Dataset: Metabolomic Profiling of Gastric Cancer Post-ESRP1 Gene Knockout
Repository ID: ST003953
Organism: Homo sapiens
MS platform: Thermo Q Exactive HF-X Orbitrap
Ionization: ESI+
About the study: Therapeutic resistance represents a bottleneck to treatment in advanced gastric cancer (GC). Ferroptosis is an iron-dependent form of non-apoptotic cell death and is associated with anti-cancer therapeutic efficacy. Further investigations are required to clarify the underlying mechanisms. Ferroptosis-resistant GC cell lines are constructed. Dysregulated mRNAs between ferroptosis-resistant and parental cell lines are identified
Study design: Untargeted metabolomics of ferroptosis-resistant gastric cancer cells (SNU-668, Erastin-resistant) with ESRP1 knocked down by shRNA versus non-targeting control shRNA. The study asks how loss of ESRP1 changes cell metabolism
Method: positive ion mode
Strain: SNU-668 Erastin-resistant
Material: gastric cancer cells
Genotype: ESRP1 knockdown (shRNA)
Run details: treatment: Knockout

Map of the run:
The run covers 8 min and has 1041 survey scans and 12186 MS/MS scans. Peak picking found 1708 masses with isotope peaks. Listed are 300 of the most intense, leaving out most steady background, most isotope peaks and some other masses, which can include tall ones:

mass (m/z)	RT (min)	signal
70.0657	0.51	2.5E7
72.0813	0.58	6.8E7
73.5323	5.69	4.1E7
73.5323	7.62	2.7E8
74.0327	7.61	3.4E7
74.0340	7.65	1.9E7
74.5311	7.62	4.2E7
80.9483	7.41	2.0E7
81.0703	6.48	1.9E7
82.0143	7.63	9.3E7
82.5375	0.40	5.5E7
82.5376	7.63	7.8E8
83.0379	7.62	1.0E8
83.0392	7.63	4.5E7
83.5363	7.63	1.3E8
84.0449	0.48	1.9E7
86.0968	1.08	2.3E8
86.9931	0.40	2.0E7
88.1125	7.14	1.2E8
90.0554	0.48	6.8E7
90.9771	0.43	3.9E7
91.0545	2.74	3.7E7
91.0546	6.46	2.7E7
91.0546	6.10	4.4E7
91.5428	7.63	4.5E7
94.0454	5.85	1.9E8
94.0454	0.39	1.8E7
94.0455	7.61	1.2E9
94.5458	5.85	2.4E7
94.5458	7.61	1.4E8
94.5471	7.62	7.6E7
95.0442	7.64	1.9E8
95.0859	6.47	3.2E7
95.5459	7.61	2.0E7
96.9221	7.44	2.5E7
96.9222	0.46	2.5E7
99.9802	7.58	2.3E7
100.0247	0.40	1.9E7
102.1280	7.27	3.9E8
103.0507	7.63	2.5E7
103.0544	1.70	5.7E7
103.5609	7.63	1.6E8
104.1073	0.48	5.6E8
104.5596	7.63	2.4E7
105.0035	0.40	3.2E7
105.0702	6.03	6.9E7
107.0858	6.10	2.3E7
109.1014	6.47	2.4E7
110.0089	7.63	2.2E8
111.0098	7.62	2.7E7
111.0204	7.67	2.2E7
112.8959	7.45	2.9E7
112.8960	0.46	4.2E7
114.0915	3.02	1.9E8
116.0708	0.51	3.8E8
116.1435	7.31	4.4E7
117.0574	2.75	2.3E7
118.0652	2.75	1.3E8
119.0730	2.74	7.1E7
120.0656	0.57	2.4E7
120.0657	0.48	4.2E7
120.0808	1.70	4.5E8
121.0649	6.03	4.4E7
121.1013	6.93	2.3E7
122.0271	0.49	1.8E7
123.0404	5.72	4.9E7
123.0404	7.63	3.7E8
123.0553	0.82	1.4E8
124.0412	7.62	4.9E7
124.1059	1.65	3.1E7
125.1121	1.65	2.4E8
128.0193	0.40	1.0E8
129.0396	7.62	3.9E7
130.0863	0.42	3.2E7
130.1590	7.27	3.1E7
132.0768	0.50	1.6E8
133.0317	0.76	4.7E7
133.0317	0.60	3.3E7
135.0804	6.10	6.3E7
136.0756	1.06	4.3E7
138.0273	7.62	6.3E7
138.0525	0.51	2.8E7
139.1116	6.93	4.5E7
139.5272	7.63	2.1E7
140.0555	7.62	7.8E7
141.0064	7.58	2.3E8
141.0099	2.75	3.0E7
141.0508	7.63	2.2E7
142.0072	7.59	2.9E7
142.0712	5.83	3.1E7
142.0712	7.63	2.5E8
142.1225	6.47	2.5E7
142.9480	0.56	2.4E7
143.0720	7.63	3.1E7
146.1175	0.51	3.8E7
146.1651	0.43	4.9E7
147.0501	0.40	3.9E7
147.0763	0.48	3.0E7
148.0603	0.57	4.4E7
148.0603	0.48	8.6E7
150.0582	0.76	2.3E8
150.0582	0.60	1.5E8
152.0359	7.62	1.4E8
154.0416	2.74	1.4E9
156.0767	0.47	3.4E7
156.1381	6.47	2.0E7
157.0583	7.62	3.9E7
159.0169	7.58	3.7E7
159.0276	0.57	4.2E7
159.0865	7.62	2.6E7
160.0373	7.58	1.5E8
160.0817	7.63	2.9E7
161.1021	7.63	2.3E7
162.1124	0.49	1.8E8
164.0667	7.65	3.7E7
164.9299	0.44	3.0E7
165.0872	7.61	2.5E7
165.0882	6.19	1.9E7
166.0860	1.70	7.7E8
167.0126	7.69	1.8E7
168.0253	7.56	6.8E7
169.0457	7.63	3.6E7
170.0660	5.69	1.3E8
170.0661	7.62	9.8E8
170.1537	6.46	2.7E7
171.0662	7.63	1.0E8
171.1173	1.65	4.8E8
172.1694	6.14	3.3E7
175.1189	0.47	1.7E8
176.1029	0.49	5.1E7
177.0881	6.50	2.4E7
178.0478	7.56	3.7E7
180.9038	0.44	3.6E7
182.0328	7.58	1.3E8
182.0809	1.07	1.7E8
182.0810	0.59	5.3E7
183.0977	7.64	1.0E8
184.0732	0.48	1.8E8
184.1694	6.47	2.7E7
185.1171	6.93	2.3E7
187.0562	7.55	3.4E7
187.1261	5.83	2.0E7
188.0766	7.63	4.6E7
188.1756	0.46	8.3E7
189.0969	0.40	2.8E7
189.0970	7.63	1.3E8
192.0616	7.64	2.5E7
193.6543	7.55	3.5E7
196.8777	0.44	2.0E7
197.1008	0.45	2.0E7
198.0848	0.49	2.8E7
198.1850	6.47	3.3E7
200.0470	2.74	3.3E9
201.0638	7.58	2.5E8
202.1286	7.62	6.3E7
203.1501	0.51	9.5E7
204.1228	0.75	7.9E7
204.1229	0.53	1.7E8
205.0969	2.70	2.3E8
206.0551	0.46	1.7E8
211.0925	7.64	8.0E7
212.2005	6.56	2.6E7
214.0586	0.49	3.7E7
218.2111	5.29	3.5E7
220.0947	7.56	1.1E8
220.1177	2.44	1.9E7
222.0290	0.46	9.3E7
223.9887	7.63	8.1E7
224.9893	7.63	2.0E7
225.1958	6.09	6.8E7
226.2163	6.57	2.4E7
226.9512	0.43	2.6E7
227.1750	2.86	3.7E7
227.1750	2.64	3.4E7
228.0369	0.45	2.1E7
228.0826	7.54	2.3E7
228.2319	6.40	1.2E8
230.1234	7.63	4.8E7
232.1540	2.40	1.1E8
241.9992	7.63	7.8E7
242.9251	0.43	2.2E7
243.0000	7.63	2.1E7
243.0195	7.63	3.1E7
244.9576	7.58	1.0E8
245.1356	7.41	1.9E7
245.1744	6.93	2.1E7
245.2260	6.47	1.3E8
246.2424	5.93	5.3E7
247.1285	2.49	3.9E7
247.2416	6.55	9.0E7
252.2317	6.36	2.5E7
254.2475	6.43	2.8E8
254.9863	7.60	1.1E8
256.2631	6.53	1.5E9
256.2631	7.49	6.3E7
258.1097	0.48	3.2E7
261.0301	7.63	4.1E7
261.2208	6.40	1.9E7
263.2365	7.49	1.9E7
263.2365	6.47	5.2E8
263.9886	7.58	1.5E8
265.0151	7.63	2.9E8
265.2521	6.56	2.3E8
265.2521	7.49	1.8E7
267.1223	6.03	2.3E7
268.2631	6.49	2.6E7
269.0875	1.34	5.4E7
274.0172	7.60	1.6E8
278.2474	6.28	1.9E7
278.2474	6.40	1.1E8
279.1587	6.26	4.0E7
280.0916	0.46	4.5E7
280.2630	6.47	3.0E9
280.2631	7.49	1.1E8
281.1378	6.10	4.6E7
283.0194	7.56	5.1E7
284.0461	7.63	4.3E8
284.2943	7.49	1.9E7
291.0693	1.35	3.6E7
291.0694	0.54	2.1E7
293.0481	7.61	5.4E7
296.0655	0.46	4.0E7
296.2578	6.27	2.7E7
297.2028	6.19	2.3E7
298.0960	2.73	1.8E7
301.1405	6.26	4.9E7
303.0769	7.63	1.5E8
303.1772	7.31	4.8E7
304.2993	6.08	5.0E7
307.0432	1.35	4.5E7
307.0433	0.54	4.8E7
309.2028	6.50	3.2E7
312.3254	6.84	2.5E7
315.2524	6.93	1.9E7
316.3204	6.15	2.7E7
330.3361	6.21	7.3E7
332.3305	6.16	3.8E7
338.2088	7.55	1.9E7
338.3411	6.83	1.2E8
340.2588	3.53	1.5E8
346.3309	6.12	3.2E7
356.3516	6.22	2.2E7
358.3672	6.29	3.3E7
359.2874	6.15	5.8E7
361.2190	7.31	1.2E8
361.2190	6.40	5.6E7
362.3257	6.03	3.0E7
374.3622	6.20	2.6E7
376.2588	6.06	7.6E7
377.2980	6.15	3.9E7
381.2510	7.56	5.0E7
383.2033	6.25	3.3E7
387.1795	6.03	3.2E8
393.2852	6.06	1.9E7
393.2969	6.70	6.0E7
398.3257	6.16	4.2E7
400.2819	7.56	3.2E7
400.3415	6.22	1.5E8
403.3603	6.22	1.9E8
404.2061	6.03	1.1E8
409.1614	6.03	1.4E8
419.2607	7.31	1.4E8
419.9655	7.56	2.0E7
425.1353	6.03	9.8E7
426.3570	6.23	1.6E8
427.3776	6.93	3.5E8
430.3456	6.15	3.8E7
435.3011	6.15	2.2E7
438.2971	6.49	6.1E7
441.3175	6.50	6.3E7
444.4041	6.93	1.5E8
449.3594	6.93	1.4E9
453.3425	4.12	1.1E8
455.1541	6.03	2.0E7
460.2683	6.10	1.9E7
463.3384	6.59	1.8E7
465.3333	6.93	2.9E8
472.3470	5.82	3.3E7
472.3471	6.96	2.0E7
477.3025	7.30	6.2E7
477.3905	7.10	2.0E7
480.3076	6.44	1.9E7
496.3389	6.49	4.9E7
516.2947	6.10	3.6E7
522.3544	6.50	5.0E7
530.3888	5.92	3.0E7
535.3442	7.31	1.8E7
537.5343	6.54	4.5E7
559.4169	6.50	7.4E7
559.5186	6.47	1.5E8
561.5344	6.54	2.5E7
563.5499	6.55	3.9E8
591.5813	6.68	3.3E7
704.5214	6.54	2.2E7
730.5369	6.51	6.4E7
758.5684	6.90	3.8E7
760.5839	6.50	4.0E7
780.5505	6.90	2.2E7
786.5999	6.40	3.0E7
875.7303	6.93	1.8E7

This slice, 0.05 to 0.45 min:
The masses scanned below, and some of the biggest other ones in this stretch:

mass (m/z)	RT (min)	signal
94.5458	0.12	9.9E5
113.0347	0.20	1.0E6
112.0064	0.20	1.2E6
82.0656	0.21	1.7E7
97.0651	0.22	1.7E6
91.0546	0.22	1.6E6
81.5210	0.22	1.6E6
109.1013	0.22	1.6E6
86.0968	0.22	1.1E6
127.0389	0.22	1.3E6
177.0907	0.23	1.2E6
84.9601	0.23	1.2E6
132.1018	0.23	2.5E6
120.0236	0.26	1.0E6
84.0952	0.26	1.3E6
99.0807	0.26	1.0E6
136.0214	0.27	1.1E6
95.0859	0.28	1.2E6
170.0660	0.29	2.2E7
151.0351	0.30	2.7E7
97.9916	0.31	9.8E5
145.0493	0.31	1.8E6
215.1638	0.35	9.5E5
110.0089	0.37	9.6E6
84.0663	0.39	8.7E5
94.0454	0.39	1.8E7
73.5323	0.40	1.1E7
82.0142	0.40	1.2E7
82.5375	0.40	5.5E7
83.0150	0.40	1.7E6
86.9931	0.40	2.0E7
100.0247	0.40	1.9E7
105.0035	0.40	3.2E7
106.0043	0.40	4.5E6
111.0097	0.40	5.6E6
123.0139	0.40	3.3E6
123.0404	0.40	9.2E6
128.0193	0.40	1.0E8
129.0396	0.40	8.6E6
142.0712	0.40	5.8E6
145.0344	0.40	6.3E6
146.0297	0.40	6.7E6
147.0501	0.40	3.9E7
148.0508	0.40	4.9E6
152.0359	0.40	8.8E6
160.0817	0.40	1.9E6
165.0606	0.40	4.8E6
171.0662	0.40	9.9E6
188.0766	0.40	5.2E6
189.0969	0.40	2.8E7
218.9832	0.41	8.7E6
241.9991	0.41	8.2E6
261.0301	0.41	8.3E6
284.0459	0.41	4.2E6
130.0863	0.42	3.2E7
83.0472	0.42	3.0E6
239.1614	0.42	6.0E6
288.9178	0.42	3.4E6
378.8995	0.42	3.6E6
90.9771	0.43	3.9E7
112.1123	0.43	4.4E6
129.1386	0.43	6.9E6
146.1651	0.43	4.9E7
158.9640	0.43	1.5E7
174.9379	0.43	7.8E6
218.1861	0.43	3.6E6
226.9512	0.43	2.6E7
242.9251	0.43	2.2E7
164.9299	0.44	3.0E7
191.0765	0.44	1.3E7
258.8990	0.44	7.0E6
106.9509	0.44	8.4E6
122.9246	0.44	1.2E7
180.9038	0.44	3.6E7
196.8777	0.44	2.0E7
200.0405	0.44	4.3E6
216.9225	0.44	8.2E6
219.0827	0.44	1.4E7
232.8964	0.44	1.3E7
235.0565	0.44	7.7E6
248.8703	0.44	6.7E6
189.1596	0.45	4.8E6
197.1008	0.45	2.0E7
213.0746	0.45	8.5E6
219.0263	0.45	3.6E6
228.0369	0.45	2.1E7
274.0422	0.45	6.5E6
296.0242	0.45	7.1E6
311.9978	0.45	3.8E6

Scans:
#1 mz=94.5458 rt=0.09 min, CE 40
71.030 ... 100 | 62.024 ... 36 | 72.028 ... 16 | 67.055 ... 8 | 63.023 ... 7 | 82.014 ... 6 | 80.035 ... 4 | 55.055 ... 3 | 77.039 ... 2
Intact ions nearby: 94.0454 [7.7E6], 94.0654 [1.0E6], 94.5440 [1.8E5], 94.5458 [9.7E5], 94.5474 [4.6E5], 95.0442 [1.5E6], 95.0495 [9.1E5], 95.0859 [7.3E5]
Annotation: No confident match or formula. The spectrum may be mixed.

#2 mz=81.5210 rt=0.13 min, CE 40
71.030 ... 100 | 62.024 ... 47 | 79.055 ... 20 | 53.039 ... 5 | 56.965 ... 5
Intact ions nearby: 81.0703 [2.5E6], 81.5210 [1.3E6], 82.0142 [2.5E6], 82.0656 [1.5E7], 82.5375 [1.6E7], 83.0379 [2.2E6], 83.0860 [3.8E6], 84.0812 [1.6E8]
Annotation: No confident match or formula. The spectrum may be mixed.

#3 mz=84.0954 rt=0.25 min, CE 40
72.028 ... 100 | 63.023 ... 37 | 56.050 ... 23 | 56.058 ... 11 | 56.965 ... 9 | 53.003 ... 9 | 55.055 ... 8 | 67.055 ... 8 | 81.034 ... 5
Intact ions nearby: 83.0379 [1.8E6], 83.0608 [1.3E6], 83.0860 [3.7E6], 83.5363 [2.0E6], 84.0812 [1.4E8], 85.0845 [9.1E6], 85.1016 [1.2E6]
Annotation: No confident match or formula. The spectrum may be mixed.

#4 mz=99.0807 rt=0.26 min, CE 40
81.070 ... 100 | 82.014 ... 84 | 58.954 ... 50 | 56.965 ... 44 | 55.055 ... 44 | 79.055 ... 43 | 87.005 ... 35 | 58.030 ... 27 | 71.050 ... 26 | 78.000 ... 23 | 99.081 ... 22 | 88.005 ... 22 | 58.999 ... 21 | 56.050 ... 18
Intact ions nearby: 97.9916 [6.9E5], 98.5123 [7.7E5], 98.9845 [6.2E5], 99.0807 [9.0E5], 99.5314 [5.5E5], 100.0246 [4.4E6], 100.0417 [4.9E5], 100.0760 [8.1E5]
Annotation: Ion formula probably C6H11O+. This scan alone may not settle the call. The spectrum may be mixed.

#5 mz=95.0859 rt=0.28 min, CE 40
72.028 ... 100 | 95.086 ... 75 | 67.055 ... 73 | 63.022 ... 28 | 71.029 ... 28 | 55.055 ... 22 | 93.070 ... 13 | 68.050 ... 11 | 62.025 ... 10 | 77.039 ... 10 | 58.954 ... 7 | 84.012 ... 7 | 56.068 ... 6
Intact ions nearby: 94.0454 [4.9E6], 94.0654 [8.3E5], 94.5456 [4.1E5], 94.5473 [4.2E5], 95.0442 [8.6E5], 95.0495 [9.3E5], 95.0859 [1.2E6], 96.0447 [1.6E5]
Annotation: Neutral losses: C2H4 to 67.055. By mass alone: 93.070 C7H9+, 67.055 C5H7+. The spectrum may be mixed.

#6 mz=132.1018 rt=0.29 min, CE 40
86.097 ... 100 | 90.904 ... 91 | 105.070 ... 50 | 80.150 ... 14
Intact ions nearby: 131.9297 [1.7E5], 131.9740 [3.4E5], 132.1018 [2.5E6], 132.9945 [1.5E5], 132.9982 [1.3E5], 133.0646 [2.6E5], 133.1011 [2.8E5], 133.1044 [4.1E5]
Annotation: C6H14NO2+; most likely C6H13NO2 as [M+H]+. No structure assigned. Some main peaks are unassigned, so the spectrum may be mixed.

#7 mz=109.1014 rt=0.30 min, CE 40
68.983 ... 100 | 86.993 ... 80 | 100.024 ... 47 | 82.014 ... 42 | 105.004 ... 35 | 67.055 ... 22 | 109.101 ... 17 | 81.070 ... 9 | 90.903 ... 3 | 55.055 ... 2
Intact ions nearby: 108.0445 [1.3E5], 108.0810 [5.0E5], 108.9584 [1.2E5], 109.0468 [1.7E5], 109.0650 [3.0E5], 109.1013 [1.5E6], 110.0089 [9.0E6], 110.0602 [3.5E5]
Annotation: Ion formula probably C8H13+. Possibly formed in the source. Some main peaks are unassigned, so the spectrum may be mixed.

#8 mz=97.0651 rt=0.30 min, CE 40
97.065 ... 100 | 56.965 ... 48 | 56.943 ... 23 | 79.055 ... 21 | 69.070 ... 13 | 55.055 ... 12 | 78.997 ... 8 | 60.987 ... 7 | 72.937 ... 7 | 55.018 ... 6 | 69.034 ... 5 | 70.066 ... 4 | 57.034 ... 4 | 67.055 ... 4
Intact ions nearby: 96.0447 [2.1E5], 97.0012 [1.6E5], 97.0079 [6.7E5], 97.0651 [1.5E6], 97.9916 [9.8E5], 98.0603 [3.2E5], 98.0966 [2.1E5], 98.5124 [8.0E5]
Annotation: Ion formula probably C6H9O+.

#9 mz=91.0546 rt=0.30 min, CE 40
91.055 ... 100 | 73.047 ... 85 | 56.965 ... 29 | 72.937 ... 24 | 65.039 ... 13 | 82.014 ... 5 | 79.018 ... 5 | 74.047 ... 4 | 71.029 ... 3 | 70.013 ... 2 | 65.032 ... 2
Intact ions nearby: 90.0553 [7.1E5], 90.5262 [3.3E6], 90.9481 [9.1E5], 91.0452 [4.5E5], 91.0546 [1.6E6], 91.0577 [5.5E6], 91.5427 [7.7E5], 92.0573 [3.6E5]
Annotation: Likely siloxane background ion. The spectrum may be mixed.

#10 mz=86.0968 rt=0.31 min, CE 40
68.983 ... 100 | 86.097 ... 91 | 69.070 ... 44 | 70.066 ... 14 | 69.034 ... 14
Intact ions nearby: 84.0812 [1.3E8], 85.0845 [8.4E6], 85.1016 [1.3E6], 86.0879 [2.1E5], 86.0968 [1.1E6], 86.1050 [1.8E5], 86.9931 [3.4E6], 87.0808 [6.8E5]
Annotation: C5H12N+; most likely C5H11N as [M+H]+. No structure assigned.

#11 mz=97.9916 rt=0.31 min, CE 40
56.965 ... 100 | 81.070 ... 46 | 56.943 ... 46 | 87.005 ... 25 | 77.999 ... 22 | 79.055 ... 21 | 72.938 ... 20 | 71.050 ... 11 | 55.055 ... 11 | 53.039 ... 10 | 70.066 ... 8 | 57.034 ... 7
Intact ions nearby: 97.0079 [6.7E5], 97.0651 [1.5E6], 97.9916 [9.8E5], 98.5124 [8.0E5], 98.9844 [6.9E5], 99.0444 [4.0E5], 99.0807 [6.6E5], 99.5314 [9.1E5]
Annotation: Unassigned. The spectrum may be mixed.

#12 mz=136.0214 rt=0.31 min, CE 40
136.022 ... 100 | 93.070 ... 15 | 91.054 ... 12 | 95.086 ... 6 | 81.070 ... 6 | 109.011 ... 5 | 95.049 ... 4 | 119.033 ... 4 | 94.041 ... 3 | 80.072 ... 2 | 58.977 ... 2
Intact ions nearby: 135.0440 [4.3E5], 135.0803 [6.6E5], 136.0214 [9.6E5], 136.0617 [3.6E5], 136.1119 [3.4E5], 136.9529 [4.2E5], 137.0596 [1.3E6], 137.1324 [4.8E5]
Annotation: Ion formula probably C7H6NS+. The spectrum may be mixed.

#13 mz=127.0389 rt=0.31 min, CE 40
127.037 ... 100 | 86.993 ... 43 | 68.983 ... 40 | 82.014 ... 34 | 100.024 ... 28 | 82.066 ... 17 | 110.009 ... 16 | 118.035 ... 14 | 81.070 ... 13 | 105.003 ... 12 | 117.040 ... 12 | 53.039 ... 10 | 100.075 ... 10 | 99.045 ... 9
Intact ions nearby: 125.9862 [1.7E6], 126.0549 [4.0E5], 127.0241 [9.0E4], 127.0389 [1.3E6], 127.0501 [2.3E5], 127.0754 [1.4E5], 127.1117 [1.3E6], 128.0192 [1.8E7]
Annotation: Likely magnesium adduct ion: MgC8H7+. The spectrum may be mixed.

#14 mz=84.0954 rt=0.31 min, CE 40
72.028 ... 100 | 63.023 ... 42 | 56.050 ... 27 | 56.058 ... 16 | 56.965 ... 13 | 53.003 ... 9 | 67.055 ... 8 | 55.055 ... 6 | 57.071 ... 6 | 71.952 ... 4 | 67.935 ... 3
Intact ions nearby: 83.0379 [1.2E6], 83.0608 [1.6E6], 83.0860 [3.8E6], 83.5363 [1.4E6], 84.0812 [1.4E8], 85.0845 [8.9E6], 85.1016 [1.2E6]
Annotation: No annotation. The spectrum may be mixed.

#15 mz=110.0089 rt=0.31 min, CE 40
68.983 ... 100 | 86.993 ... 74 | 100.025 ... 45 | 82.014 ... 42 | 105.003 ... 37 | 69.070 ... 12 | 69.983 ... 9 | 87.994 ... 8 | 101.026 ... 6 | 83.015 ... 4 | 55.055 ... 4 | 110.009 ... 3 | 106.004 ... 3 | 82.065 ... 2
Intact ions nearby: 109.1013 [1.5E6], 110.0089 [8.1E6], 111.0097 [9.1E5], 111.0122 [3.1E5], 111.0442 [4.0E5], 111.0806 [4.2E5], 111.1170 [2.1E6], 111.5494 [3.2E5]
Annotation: Likely magnesium adduct ion: MgC3H4NO2+.

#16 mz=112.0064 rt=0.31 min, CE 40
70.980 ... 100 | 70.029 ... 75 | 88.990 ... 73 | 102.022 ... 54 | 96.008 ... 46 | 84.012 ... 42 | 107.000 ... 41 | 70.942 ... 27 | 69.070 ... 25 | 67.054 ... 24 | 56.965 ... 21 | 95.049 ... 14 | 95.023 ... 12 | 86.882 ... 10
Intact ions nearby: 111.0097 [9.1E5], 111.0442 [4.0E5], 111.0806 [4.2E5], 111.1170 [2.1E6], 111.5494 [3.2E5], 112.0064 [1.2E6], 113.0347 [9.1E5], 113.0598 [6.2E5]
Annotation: Likely calcium adduct ion: CaC3H6NO+.

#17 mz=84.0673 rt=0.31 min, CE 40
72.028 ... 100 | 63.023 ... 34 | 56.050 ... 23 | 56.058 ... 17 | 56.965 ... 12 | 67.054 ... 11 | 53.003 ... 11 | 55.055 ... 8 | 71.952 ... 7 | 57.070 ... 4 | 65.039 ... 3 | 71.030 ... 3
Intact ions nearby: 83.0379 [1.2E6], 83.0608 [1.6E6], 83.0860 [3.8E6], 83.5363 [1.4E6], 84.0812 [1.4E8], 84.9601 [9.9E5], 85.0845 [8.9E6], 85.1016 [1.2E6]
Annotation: By mass alone: 56.050 C3H6N+, 55.055 C4H7+. The spectrum may be mixed.

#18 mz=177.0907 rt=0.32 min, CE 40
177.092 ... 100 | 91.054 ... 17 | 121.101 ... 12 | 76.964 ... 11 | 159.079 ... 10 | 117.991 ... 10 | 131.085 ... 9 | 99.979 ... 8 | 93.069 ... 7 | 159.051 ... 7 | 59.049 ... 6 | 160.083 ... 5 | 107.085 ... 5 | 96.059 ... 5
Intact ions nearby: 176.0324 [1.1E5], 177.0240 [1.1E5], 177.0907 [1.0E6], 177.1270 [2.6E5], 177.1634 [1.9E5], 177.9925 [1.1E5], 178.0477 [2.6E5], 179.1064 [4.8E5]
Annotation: The ion is C11H13O2+.

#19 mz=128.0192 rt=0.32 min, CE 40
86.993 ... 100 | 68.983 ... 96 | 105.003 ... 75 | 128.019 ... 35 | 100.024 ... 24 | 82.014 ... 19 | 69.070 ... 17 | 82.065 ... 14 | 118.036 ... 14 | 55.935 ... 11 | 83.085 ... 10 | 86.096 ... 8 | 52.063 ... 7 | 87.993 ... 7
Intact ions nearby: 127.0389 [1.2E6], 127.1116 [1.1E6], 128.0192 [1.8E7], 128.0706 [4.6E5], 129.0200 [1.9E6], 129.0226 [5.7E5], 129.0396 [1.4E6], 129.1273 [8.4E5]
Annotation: Likely magnesium adduct ion: MgC3H6NO3+.

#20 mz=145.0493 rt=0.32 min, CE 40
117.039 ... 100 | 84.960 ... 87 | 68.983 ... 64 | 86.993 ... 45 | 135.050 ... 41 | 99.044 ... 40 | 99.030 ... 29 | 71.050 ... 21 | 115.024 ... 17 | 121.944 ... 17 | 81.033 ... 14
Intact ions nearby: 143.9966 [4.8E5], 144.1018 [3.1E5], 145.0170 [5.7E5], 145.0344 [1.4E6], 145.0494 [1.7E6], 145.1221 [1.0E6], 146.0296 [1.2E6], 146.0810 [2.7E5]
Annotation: The ion is C6H9O4+. Some main peaks are unassigned, so the spectrum may be mixed. The spectrum may be mixed.

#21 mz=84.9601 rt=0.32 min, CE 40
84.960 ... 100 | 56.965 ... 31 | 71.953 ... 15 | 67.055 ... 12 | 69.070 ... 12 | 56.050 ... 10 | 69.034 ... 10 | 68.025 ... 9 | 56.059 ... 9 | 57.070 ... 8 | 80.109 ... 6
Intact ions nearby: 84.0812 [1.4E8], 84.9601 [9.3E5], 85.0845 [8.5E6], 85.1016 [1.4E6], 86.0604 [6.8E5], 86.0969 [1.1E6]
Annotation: Likely inorganic or metal-containing ion. This scan alone may not settle the call. The spectrum may be mixed.

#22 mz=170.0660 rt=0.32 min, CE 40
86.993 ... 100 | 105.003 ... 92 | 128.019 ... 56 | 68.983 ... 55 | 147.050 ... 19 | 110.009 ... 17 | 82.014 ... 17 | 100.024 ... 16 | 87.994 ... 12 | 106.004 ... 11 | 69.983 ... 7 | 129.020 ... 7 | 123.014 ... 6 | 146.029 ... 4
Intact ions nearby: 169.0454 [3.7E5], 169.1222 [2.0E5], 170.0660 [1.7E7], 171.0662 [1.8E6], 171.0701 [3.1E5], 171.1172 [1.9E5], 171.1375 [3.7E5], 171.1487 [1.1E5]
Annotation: Likely magnesium adduct ion: MgC6H12NO3+.

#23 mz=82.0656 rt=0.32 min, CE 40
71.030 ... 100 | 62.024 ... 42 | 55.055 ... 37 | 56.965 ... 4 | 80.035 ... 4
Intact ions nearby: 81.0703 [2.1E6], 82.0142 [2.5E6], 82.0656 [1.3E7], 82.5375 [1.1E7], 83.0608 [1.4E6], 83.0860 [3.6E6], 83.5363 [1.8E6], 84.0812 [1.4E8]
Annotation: Neutral losses: HCN to 55.055. By mass alone: 55.055 C4H7+. The spectrum may be mixed.

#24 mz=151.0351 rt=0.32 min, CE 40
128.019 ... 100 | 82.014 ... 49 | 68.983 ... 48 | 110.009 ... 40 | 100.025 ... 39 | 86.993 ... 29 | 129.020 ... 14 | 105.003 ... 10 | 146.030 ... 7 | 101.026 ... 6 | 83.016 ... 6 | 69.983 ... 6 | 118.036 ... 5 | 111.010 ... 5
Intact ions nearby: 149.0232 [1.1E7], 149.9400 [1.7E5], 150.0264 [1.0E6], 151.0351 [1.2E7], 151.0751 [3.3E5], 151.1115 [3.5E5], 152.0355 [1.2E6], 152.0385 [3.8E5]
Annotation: Likely magnesium adduct ion: MgC5H7N2O2+.

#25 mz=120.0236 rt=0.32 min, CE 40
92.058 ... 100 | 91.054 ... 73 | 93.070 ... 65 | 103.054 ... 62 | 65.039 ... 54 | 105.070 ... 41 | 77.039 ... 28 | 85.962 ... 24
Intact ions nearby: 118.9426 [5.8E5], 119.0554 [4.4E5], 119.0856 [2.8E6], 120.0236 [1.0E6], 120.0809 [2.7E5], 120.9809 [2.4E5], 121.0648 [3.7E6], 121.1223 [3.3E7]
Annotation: No confident match or formula.

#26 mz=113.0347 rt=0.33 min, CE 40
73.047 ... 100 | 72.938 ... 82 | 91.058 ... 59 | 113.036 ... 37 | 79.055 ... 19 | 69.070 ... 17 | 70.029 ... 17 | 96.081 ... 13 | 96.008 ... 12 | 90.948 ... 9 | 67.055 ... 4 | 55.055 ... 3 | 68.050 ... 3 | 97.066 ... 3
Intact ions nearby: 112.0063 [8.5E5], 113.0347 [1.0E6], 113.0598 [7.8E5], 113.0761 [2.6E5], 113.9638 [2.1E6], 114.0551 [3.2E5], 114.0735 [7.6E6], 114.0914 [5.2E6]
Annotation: Ion formula probably C4H5N2O2+. Some main peaks are unassigned, so the spectrum may be mixed. The spectrum may be mixed.

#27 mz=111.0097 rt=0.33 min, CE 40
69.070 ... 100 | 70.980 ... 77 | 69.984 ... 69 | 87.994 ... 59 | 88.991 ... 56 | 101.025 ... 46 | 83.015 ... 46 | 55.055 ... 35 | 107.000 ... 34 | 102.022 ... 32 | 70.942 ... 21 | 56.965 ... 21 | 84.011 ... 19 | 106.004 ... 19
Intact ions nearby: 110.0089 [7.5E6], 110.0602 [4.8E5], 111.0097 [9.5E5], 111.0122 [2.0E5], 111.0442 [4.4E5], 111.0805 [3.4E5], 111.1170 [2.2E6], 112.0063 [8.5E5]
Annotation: Neutral losses: CO to 83.015. The spectrum may be mixed.

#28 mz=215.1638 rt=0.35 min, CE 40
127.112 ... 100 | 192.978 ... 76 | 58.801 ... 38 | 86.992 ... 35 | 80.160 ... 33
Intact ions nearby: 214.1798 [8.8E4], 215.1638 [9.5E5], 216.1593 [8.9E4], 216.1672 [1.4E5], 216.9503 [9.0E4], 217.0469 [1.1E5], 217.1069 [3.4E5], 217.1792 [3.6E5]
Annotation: Ion formula probably C12H23O3+. Some main peaks are unassigned, so the spectrum may be mixed.

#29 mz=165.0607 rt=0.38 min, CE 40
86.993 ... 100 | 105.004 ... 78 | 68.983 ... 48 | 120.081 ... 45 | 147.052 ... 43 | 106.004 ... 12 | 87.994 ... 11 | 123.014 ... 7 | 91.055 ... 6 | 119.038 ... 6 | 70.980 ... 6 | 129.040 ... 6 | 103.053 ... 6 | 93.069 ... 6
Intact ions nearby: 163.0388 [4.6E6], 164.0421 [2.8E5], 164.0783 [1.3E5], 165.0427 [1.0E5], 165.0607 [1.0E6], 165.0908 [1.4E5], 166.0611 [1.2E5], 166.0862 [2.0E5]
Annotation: By mass alone: 120.081 C8H10N+, 91.055 C7H7+. Often a marker: 120.081 (phenylalanine immonium); isomers are possible.

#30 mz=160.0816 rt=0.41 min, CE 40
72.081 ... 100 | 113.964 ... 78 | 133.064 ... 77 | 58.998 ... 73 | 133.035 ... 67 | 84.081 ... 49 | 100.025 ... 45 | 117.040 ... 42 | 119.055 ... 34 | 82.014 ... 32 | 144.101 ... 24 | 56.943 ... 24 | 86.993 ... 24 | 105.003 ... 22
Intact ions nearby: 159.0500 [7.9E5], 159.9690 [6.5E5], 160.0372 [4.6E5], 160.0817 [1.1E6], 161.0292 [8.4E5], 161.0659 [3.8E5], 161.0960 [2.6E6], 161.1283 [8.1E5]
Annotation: Unknown. The spectrum may be mixed.

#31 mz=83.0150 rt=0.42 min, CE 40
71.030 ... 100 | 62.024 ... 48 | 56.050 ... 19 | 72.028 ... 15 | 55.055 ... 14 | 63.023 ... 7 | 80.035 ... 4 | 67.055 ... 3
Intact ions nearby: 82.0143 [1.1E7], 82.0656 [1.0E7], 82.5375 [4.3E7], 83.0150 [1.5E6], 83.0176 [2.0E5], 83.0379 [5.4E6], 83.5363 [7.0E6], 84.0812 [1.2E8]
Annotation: Unknown. The spectrum may be mixed.

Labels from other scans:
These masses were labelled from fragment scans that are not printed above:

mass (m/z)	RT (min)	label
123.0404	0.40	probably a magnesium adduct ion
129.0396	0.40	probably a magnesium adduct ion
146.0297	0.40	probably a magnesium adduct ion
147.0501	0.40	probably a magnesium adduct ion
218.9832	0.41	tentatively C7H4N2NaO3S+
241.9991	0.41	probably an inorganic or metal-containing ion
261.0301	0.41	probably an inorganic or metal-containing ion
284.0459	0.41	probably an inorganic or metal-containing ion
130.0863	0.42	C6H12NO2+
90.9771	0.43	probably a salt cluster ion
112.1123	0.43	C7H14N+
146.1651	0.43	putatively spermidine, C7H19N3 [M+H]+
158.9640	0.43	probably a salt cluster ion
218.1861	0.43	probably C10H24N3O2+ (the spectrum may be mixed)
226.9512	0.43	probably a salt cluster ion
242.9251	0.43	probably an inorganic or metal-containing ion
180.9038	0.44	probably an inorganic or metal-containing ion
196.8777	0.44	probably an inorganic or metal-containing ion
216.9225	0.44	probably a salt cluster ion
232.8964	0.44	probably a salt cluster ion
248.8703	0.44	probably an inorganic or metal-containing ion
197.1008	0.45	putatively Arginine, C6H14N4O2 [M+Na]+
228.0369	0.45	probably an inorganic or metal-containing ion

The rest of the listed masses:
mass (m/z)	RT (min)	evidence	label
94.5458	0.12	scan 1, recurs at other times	unlabelled (perhaps background, or a peak's tail)
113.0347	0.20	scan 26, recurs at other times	tentatively C4H5N2O2+ (the spectrum may be mixed) (perhaps background, or a peak's tail)
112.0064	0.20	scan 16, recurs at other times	probably a calcium adduct ion (perhaps background, or a peak's tail)
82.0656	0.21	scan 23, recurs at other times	unlabelled (perhaps background, or a peak's tail)
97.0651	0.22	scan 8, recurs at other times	tentatively C6H9O+ (perhaps background, or a peak's tail)
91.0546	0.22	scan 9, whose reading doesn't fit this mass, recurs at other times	unlabelled (perhaps background, or a peak's tail)
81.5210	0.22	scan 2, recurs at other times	unlabelled (perhaps background, or a peak's tail)
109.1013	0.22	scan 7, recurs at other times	tentatively C8H13+ (the spectrum may be mixed) (perhaps background, or a peak's tail)
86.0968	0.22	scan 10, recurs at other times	probably C5H11N [M+H]+ (perhaps background, or a peak's tail)
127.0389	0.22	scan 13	probably a magnesium adduct ion
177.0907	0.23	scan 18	probably C11H13O2+
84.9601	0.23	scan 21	probably an inorganic or metal-containing ion
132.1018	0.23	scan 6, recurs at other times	probably C6H13NO2 [M+H]+ (the spectrum may be mixed) (perhaps background, or a peak's tail)
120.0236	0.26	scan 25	unlabelled
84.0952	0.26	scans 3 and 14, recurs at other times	unlabelled (perhaps background, or a peak's tail)
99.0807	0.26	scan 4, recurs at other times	tentatively C6H11O+ (the spectrum may be mixed) (perhaps background, or a peak's tail)
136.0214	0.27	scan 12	tentatively C7H6NS+ (the spectrum may be mixed)
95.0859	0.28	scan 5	unlabelled
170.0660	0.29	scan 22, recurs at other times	probably a magnesium adduct ion (perhaps background, or a peak's tail)
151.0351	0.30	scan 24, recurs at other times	probably a magnesium adduct ion (perhaps background, or a peak's tail)
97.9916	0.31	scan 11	unlabelled
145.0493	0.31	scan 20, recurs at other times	probably C6H9O4+ (the spectrum may be mixed) (perhaps background, or a peak's tail)
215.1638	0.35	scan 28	tentatively C12H23O3+ (the spectrum may be mixed)
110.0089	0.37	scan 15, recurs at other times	probably a magnesium adduct ion (perhaps background, or a peak's tail)
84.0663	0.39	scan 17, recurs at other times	unlabelled (perhaps background, or a peak's tail)
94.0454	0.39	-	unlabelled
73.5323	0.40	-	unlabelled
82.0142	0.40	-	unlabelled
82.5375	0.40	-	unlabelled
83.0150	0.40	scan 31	unlabelled
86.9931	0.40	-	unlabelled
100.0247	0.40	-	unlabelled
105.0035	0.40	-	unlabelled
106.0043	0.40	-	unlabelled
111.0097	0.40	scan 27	unlabelled
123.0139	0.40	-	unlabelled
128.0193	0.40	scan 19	probably a magnesium adduct ion
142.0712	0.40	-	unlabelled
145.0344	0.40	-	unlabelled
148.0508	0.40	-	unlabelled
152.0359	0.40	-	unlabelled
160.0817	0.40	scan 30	unlabelled
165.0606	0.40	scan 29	unlabelled
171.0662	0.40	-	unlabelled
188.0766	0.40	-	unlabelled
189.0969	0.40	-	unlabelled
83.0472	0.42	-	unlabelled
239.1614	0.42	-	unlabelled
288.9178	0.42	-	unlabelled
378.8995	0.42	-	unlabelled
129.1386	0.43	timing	probably [M+H-NH3]+ of the molecule that gives 146.1651 (putatively spermidine)
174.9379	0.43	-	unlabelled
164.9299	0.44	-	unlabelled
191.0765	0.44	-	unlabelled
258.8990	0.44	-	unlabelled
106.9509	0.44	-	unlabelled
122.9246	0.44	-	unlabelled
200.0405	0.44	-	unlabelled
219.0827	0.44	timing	probably [M+2Na-H]+ of the molecule that gives 197.1008 (putatively Arginine)
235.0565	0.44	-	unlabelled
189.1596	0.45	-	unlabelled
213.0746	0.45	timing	probably [M+K]+ of the molecule that gives 197.1008 (putatively Arginine)
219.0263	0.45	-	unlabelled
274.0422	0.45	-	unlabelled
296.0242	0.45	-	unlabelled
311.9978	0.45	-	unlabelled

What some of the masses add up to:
- At 0.43 min, 2 masses probably come from one molecule, putatively spermidine (C7H19N3): 146.1651 [M+H]+ and 129.1386 [M+H-NH3]+.
- At 0.45 min, 3 masses probably come from one molecule, putatively Arginine (C6H14N4O2): 197.1008 [M+Na]+, 213.0746 [M+K]+ and 219.0827 [M+2Na-H]+.